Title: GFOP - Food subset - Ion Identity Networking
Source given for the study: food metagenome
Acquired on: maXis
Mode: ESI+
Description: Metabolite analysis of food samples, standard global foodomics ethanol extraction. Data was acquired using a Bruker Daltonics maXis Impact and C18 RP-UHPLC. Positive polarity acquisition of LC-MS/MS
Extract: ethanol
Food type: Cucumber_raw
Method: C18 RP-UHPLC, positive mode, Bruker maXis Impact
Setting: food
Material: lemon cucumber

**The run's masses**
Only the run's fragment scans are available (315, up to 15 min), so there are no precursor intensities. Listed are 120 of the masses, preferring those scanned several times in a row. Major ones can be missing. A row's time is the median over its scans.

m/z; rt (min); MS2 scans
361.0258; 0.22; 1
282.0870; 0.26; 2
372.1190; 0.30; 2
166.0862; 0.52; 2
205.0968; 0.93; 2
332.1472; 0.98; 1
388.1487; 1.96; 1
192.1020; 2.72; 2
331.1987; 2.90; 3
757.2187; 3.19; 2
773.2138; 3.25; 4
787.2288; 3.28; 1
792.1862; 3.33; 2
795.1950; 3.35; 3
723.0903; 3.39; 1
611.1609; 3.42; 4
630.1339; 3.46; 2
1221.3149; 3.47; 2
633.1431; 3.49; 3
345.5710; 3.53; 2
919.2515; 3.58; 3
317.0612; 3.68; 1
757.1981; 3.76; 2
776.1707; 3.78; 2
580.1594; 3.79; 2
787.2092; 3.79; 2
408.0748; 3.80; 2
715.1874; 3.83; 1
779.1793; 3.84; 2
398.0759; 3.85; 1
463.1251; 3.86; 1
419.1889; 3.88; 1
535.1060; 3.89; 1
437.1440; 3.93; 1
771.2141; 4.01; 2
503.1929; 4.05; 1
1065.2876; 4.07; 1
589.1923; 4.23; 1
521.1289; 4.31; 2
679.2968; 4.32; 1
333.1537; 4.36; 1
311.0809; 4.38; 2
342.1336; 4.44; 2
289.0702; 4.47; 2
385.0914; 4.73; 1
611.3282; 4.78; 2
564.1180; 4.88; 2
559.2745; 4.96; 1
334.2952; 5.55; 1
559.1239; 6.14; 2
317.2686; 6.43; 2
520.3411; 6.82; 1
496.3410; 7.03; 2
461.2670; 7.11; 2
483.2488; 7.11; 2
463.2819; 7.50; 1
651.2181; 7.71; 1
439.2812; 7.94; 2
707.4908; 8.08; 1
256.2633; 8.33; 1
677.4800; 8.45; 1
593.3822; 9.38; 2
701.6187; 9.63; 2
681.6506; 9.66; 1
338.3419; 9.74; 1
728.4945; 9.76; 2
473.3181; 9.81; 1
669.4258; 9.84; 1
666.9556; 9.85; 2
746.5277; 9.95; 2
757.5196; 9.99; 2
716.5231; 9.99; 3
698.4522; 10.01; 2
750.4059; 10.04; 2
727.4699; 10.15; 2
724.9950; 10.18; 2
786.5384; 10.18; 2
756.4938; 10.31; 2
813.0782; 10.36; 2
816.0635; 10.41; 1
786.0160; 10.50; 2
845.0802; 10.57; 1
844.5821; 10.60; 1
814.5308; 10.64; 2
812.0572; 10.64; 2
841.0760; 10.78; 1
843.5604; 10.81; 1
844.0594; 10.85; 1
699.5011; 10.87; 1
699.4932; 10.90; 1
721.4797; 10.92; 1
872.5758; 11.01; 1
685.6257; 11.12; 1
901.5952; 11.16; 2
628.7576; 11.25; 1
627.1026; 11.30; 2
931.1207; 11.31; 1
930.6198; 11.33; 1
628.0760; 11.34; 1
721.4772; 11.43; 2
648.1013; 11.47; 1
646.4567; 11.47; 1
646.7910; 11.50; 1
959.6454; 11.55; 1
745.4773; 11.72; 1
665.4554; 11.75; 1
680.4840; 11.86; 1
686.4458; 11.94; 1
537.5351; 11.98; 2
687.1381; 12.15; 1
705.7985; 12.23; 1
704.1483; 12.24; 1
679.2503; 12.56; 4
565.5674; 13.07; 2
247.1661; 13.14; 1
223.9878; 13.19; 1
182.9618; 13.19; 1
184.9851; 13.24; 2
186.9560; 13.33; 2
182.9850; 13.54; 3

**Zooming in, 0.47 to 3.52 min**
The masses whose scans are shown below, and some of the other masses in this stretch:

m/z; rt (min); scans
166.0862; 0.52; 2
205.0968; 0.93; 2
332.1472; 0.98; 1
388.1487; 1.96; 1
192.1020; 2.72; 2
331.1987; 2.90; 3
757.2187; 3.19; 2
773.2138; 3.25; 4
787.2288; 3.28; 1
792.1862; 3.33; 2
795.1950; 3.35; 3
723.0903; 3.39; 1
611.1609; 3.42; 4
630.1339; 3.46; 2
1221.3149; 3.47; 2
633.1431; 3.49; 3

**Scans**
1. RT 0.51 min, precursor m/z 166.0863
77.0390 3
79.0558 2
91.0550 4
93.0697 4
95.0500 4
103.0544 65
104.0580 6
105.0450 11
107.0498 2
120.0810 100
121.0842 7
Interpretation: Level 2: Phenylalanine | C9H11NO2 | [M+H]+ | c1(CC(N)C(=O)O)ccccc1.
Fragment ions: 91.0550 = C7H7+ benzyl/tropylium; 93.0697 = C7H9+ (*Cc1ccccc1); 95.0500 = C6H7O+ (C3H5NO lost); 103.0544 = C8H7+ (CH5NO2 lost); 120.0810 = C8H10N+ phenylalanine immonium

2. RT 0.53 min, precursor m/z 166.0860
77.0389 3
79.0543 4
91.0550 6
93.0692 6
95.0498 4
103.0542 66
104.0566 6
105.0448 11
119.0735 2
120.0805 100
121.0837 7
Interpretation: [M+H]+, C9H11NO2, NC(Cc1ccccc1)C(=O)O, Phenylalanine [level 2].
Fragment ions: 79.0543 = C6H7+ (*c1ccccc1); 91.0550 = C7H7+ benzyl/tropylium; 93.0692 = C7H9+ (*Cc1ccccc1); 95.0498 = C6H7O+ (C3H5NO lost); 103.0542 = C8H7+ (CH5NO2 lost); 120.0805 = C8H10N+ phenylalanine immonium

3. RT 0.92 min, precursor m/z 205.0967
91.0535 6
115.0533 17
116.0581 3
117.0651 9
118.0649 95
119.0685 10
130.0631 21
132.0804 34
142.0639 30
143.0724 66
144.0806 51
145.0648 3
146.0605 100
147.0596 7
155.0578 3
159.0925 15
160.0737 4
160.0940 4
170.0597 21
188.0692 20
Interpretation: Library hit: Tryptophan; C11H12N2O2; [M+H]+; NC(Cc1c[nH]c2ccccc12)C(=O)O.
Fragment ions: 91.0535 = C7H7+; 115.0533 = C9H7+ (C2H6N2O2 lost); 117.0651 = C4H9N2O2+ (C7H4 lost); 118.0649 = C8H8N+ (*c1c[nH]c2ccccc12); 132.0804 = C9H10N+ (*Cc1c[nH]c2ccccc12); 143.0724 = C10H9N+•; 144.0806 = C10H10N+ (CH3NO2 lost); 146.0605 = C9H8NO+ (C2H5NO lost); 159.0925 = C10H11N2+ tryptophan immonium; 170.0597 = C11H8NO+ (H2O + NH3 lost)

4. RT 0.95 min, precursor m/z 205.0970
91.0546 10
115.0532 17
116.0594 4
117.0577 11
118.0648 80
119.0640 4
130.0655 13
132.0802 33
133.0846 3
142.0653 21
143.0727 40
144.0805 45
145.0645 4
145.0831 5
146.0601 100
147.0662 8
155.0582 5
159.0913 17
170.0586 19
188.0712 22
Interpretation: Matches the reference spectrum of Tryptophan. Formula C11H12N2O2, ion [M+H]+, structure NC(Cc1c[nH]c2ccccc12)C(=O)O.
Fragment ions: 91.0546 = C7H7+; 115.0532 = C9H7+ (C2H6N2O2 lost); 117.0577 = C8H7N+•; 118.0648 = C8H8N+ (*c1c[nH]c2ccccc12); 130.0655 = C9H8N+ indolylmethyl (quinolinium); 132.0802 = C9H10N+ (*Cc1c[nH]c2ccccc12); 142.0653 = C10H8N+ (CH5NO2 lost); 143.0727 = C10H9N+•; 144.0805 = C10H10N+ (CH3NO2 lost); 146.0601 = C9H8NO+ (C2H5NO lost); 159.0913 = C10H11N2+ tryptophan immonium; 188.0712 = C11H10NO2+ (NH3 lost)

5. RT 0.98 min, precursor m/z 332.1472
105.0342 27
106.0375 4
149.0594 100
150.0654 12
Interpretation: [M+NH4]+ of C18H18O5: Diethylene glycol dibenzoate, O=C(OCCOCCOC(=O)c1ccccc1)c1ccccc1.
Fragment ions: 105.0342 = C7H5O+ benzoyl; 149.0594 = C9H9O2+ (*CCOC(=O)c1ccccc1)
Ranked candidates for C18H18O5 [M+NH4]+: Diethylene glycol dibenzoate, O=C(OCCOCCOC(=O)c1ccccc1)c1ccccc1, p=0.97; none of these, p=0.03

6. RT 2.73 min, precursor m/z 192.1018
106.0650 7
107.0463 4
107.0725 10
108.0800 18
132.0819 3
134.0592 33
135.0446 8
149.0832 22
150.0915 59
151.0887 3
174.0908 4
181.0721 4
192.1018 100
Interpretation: The ion is C11H14NO2+.
Fragment ions: 106.0650 = C7H8N+ (C4H6O2 lost); 107.0725 = C7H9N+•; 108.0800 = C7H10N+ (C4H4O2 lost); 134.0592 = C8H8NO+ (C3H6O lost); 135.0446 = C8H7O2+ (C3H7N lost); 149.0832 = C9H11NO+•; 150.0915 = C9H12NO+ (C2H2O lost); 174.0908 = C11H12NO+ (H2O lost); 192.1018 = C11H14NO2+ (precursor)

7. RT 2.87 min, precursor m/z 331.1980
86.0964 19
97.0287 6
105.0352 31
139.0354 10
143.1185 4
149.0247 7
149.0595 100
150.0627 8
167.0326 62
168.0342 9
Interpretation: By mass alone: 97.0287 C5H5O2+, 86.0964 C5H12N+. Often a marker: 86.0964 (leucine or isoleucine immonium); isomers are possible. No formula scored well. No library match.

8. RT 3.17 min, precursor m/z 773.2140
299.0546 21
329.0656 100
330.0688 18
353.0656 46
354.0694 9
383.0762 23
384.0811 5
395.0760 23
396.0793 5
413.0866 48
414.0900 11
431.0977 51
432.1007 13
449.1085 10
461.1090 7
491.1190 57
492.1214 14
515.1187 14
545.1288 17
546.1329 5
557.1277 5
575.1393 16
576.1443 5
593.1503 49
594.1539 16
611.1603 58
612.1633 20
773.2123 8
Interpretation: Likely formula C33H40O21 ([M+H]+, ion C33H41O21+). Class: Flavonoids.
Fragment ions: 299.0546 = C16H11O6+; 329.0656 = C17H13O7+; 353.0656 = C19H13O7+; 383.0762 = C20H15O8+; 395.0760 = C21H15O8+; 413.0866 = C21H17O9+; 431.0977 = C21H19O10+; 449.1085 = C21H21O11+; 461.1090 = C22H21O11+; 491.1190 = C23H23O12+; 515.1187 = C25H23O12+; 545.1288 = C26H25O13+; 575.1393 = C27H27O14+; 593.1503 = C27H29O15+; 611.1603 = C27H31O16+; 773.2123 = C33H41O21+ (precursor)

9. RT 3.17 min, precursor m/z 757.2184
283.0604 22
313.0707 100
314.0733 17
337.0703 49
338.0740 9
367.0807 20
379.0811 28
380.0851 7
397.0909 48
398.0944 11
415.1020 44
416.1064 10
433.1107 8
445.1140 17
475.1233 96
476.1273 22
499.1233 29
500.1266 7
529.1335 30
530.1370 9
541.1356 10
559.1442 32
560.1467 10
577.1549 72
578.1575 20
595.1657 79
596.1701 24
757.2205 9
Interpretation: The ion is C33H41O20+.
Fragment ions: 283.0604 = C16H11O5+; 313.0707 = C17H13O6+; 337.0703 = C19H13O6+; 367.0807 = C20H15O7+; 379.0811 = C21H15O7+; 397.0909 = C21H17O8+; 415.1020 = C21H19O9+; 445.1140 = C22H21O10+; 475.1233 = C23H23O11+; 499.1233 = C25H23O11+; 529.1335 = C26H25O12+; 559.1442 = C27H27O13+; 577.1549 = C27H29O14+; 595.1657 = C27H31O15+; 757.2205 = C33H41O20+ (precursor)

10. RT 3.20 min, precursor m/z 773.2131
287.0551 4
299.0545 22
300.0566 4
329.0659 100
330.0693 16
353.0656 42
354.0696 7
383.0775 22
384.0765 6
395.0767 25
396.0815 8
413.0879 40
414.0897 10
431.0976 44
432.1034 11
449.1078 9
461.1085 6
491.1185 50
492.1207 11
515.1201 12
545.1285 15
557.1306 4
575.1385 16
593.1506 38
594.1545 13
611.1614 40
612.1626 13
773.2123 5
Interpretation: Likely formula C33H40O21 ([M+H]+, ion C33H41O21+).
Fragment ions: 287.0551 = C15H11O6+; 299.0545 = C16H11O6+; 329.0659 = C17H13O7+; 353.0656 = C19H13O7+; 383.0775 = C20H15O8+; 395.0767 = C21H15O8+; 413.0879 = C21H17O9+; 431.0976 = C21H19O10+; 449.1078 = C21H21O11+; 461.1085 = C22H21O11+; 491.1185 = C23H23O12+; 515.1201 = C25H23O12+; 545.1285 = C26H25O13+; 575.1385 = C27H27O14+; 593.1506 = C27H29O15+; 611.1614 = C27H31O16+; 773.2123 = C33H41O21+ (precursor)

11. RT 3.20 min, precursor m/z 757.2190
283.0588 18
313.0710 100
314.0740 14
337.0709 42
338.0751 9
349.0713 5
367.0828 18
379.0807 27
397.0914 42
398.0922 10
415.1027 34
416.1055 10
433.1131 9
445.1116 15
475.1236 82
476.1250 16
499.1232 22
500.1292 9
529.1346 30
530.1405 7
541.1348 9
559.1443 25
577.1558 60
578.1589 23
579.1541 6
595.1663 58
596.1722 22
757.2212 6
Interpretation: The ion is C33H41O20+.
Fragment ions: 283.0588 = C16H11O5+; 313.0710 = C17H13O6+; 337.0709 = C19H13O6+; 349.0713 = C20H13O6+; 379.0807 = C21H15O7+; 397.0914 = C21H17O8+; 415.1027 = C21H19O9+; 433.1131 = C21H21O10+; 445.1116 = C22H21O10+; 475.1236 = C23H23O11+; 499.1232 = C25H23O11+; 529.1346 = C26H25O12+; 559.1443 = C27H27O13+; 577.1558 = C27H29O14+; 579.1541 = C23H31O17+; 595.1663 = C27H31O15+; 757.2212 = C33H41O20+ (precursor)

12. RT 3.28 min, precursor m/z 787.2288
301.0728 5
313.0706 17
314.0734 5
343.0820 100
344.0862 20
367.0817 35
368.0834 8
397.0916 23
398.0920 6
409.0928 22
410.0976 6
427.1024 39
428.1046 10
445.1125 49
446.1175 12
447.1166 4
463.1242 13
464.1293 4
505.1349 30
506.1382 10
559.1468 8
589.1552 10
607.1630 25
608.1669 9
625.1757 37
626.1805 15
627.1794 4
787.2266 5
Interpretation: Likely formula C34H42O21 ([M+H]+, ion C34H43O21+).
Fragment ions: 313.0706 = C17H13O6+; 343.0820 = C18H15O7+; 367.0817 = C20H15O7+; 397.0916 = C21H17O8+; 409.0928 = C22H17O8+; 427.1024 = C22H19O9+; 445.1125 = C22H21O10+; 463.1242 = C22H23O11+; 505.1349 = C24H25O12+; 589.1552 = C28H29O14+; 607.1630 = C28H31O15+; 625.1757 = C28H33O16+; 787.2266 = C34H43O21+ (precursor)

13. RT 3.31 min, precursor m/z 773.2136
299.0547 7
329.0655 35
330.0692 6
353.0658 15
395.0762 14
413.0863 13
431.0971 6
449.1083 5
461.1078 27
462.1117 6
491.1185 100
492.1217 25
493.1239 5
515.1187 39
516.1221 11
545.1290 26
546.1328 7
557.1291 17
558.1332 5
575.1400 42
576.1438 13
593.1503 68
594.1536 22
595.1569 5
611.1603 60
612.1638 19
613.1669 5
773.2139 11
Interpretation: Level 3: related to the [M+H]+ ion of Meloside L, O=c1cc(-c2ccc(O)c(O)c2)oc2cc(O)c(C3OC(CO)C(O)C(O)C3OC3OC(CO)C(O)C(O)C3O)c(O)c12, with +C6H10O5 (+162.0528 Da). Formula C33H40O21, [M+H]+. The scaffold is a hypothesis.
Fragment ions: 299.0547 = C16H11O6+; 329.0655 = C17H13O7+; 353.0658 = C19H13O7+; 395.0762 = C21H15O8+; 431.0971 = C21H19O10+; 449.1083 = C21H21O11+; 461.1078 = C22H21O11+; 491.1185 = C23H23O12+; 515.1187 = C25H23O12+; 545.1290 = C26H25O13+; 593.1503 = C27H29O15+; 611.1603 = C27H31O16+; 773.2139 = C33H41O21+ (precursor)

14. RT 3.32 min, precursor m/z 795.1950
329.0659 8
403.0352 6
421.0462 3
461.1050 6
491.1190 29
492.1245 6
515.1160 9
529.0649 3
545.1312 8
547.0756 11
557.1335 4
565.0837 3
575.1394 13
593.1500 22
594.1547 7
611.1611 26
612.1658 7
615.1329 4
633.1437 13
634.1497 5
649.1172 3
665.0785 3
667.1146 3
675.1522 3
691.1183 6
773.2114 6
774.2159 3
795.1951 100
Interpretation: Likely formula C33H40O21 ([M+Na]+, ion C33H40NaO21+). Class: Flavonoids.
Fragment ions: 329.0659 = C17H13O7+; 461.1050 = C20H22NaO11+; 491.1190 = C23H23O12+; 545.1312 = C17H30NaO18+; 575.1394 = C27H27O14+; 593.1500 = C27H29O15+; 615.1329 = C27H28NaO15+; 667.1146 = C28H27O19+; 795.1951 = C33H40NaO21+ (precursor)

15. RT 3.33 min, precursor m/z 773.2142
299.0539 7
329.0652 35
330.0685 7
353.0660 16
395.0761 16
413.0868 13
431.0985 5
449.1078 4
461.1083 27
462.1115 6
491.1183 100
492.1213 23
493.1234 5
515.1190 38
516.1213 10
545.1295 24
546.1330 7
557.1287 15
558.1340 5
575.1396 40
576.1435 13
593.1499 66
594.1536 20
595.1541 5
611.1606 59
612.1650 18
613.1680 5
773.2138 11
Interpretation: Level 3: related to the [M+H]+ ion of Meloside L, O=c1cc(-c2ccc(O)c(O)c2)oc2cc(O)c(C3OC(CO)C(O)C(O)C3OC3OC(CO)C(O)C(O)C3O)c(O)c12, with +C6H10O5 (+162.0528 Da). That gives C33H40O21 ([M+H]+). The link is tentative.
Fragment ions: 299.0539 = C16H11O6+; 329.0652 = C17H13O7+; 353.0660 = C19H13O7+; 395.0761 = C21H15O8+; 431.0985 = C21H19O10+; 449.1078 = C21H21O11+; 461.1083 = C22H21O11+; 491.1183 = C23H23O12+; 515.1190 = C25H23O12+; 545.1295 = C26H25O13+; 593.1499 = C27H29O15+; 611.1606 = C27H31O16+; 773.2138 = C33H41O21+ (precursor)

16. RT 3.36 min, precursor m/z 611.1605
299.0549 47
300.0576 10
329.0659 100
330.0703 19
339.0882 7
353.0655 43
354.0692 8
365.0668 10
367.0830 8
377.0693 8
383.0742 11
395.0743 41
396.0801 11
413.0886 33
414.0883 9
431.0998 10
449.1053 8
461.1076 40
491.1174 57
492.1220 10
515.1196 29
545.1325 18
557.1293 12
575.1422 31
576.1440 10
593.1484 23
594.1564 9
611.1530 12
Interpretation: The ion is C27H31O16+.
Fragment ions: 299.0549 = C16H11O6+; 329.0659 = C17H13O7+; 353.0655 = C19H13O7+; 461.1076 = C22H21O11+; 491.1174 = C23H23O12+; 515.1196 = C25H23O12+; 557.1293 = C27H25O13+ (3 H2O lost); 593.1484 = C27H29O15+ (H2O lost); 611.1530 = C27H31O16+ (precursor)

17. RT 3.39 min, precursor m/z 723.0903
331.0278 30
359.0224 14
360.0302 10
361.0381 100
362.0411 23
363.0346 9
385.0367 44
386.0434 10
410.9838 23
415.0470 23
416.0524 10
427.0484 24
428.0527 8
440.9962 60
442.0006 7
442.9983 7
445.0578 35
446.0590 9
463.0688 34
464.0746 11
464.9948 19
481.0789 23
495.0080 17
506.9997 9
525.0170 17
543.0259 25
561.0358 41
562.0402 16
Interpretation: Mass differences fit C6H10O5 to 561.0358, C6H12O6 to 543.0259. No formula scored well. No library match.

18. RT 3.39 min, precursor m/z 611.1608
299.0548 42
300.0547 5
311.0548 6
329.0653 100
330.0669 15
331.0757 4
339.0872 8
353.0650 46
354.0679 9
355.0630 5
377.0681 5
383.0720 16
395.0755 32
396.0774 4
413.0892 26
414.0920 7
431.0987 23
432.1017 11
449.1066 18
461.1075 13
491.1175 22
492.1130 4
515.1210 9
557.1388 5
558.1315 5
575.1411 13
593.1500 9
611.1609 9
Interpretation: The ion is C27H31O16+.
Fragment ions: 299.0548 = C16H11O6+; 311.0548 = C17H11O6+; 329.0653 = C17H13O7+; 339.0872 = C19H15O6+; 353.0650 = C19H13O7+; 431.0987 = C21H19O10+; 449.1066 = C21H21O11+; 461.1075 = C22H21O11+; 491.1175 = C23H23O12+; 575.1411 = C27H27O14+ (2 H2O lost); 593.1500 = C27H29O15+ (H2O lost); 611.1609 = C27H31O16+ (precursor)

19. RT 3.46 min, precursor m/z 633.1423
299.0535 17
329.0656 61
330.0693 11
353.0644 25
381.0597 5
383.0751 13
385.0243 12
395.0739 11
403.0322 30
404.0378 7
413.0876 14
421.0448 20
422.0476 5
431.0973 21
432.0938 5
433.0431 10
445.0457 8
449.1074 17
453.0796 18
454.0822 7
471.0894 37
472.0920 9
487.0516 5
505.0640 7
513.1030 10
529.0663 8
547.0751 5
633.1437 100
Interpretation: Likely 2''-O-Galactopyranosylorientin, O=c1cc(-c2ccc(O)c(O)c2)oc2c(C3OC(CO)C(O)C(O)C3OC3OC(CO)C(O)C(O)C3O)c(O)cc(O)c12 or a close isomer (C27H30O16, [M+Na]+).
Fragment ions: 329.0656 = C17H13O7+; 381.0597 = C20H13O8+; 385.0243 = C11H13O15+; 395.0739 = C19H16NaO8+; 413.0876 = C21H17O9+; 431.0973 = C21H19O10+; 449.1074 = C21H21O11+; 453.0796 = C21H18NaO10+; 471.0894 = C21H20NaO11+; 513.1030 = C25H21O12+; 633.1437 = C27H30NaO16+ (precursor)
Ranked candidates for C27H30O16 [M+Na]+: 2''-O-Galactopyranosylorientin, O=c1cc(-c2ccc(O)c(O)c2)oc2c(C3OC(CO)C(O)C(O)C3OC3OC(CO)C(O)C(O)C3O)c(O)cc(O)c12, p=0.16; Lutonarin, O=c1cc(-c2ccc(O)c(O)c2)oc2cc(OC3OC(CO)C(O)C(O)C3O)c(C3OC(CO)C(O)C(O)C3O)c(O)c12, p=0.04; none of these, p=0.80

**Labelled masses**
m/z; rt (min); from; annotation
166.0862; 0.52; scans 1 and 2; putatively Phenylalanine, C9H11NO2 [M+H]+
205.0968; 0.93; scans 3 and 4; putatively Tryptophan, C11H12N2O2 [M+H]+
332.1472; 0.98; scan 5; Diethylene glycol dibenzoate, C18H18O5 [M+NH4]+, usually a lab contaminant
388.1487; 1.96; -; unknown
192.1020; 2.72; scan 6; C11H14NO2+
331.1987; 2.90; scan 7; unknown
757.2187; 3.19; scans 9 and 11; C33H41O20+
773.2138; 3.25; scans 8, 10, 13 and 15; probably C33H40O21 [M+H]+
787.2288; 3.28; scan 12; probably C34H42O21 [M+H]+
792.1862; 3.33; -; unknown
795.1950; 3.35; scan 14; probably C33H40O21 [M+Na]+
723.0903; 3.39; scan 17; unknown
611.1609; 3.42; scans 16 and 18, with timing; probably [M+H]+ of the molecule that gives 633.1431 (likely 2''-O-Galactopyranosylorientin or an isomer)
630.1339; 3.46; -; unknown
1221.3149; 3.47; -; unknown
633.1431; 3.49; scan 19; likely 2''-O-Galactopyranosylorientin or an isomer, C27H30O16 [M+Na]+

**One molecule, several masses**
- At 3.49 min, 2 masses probably come from one molecule, likely 2''-O-Galactopyranosylorientin or an isomer (C27H30O16): 633.1431 [M+Na]+ and 611.1609 [M+H]+.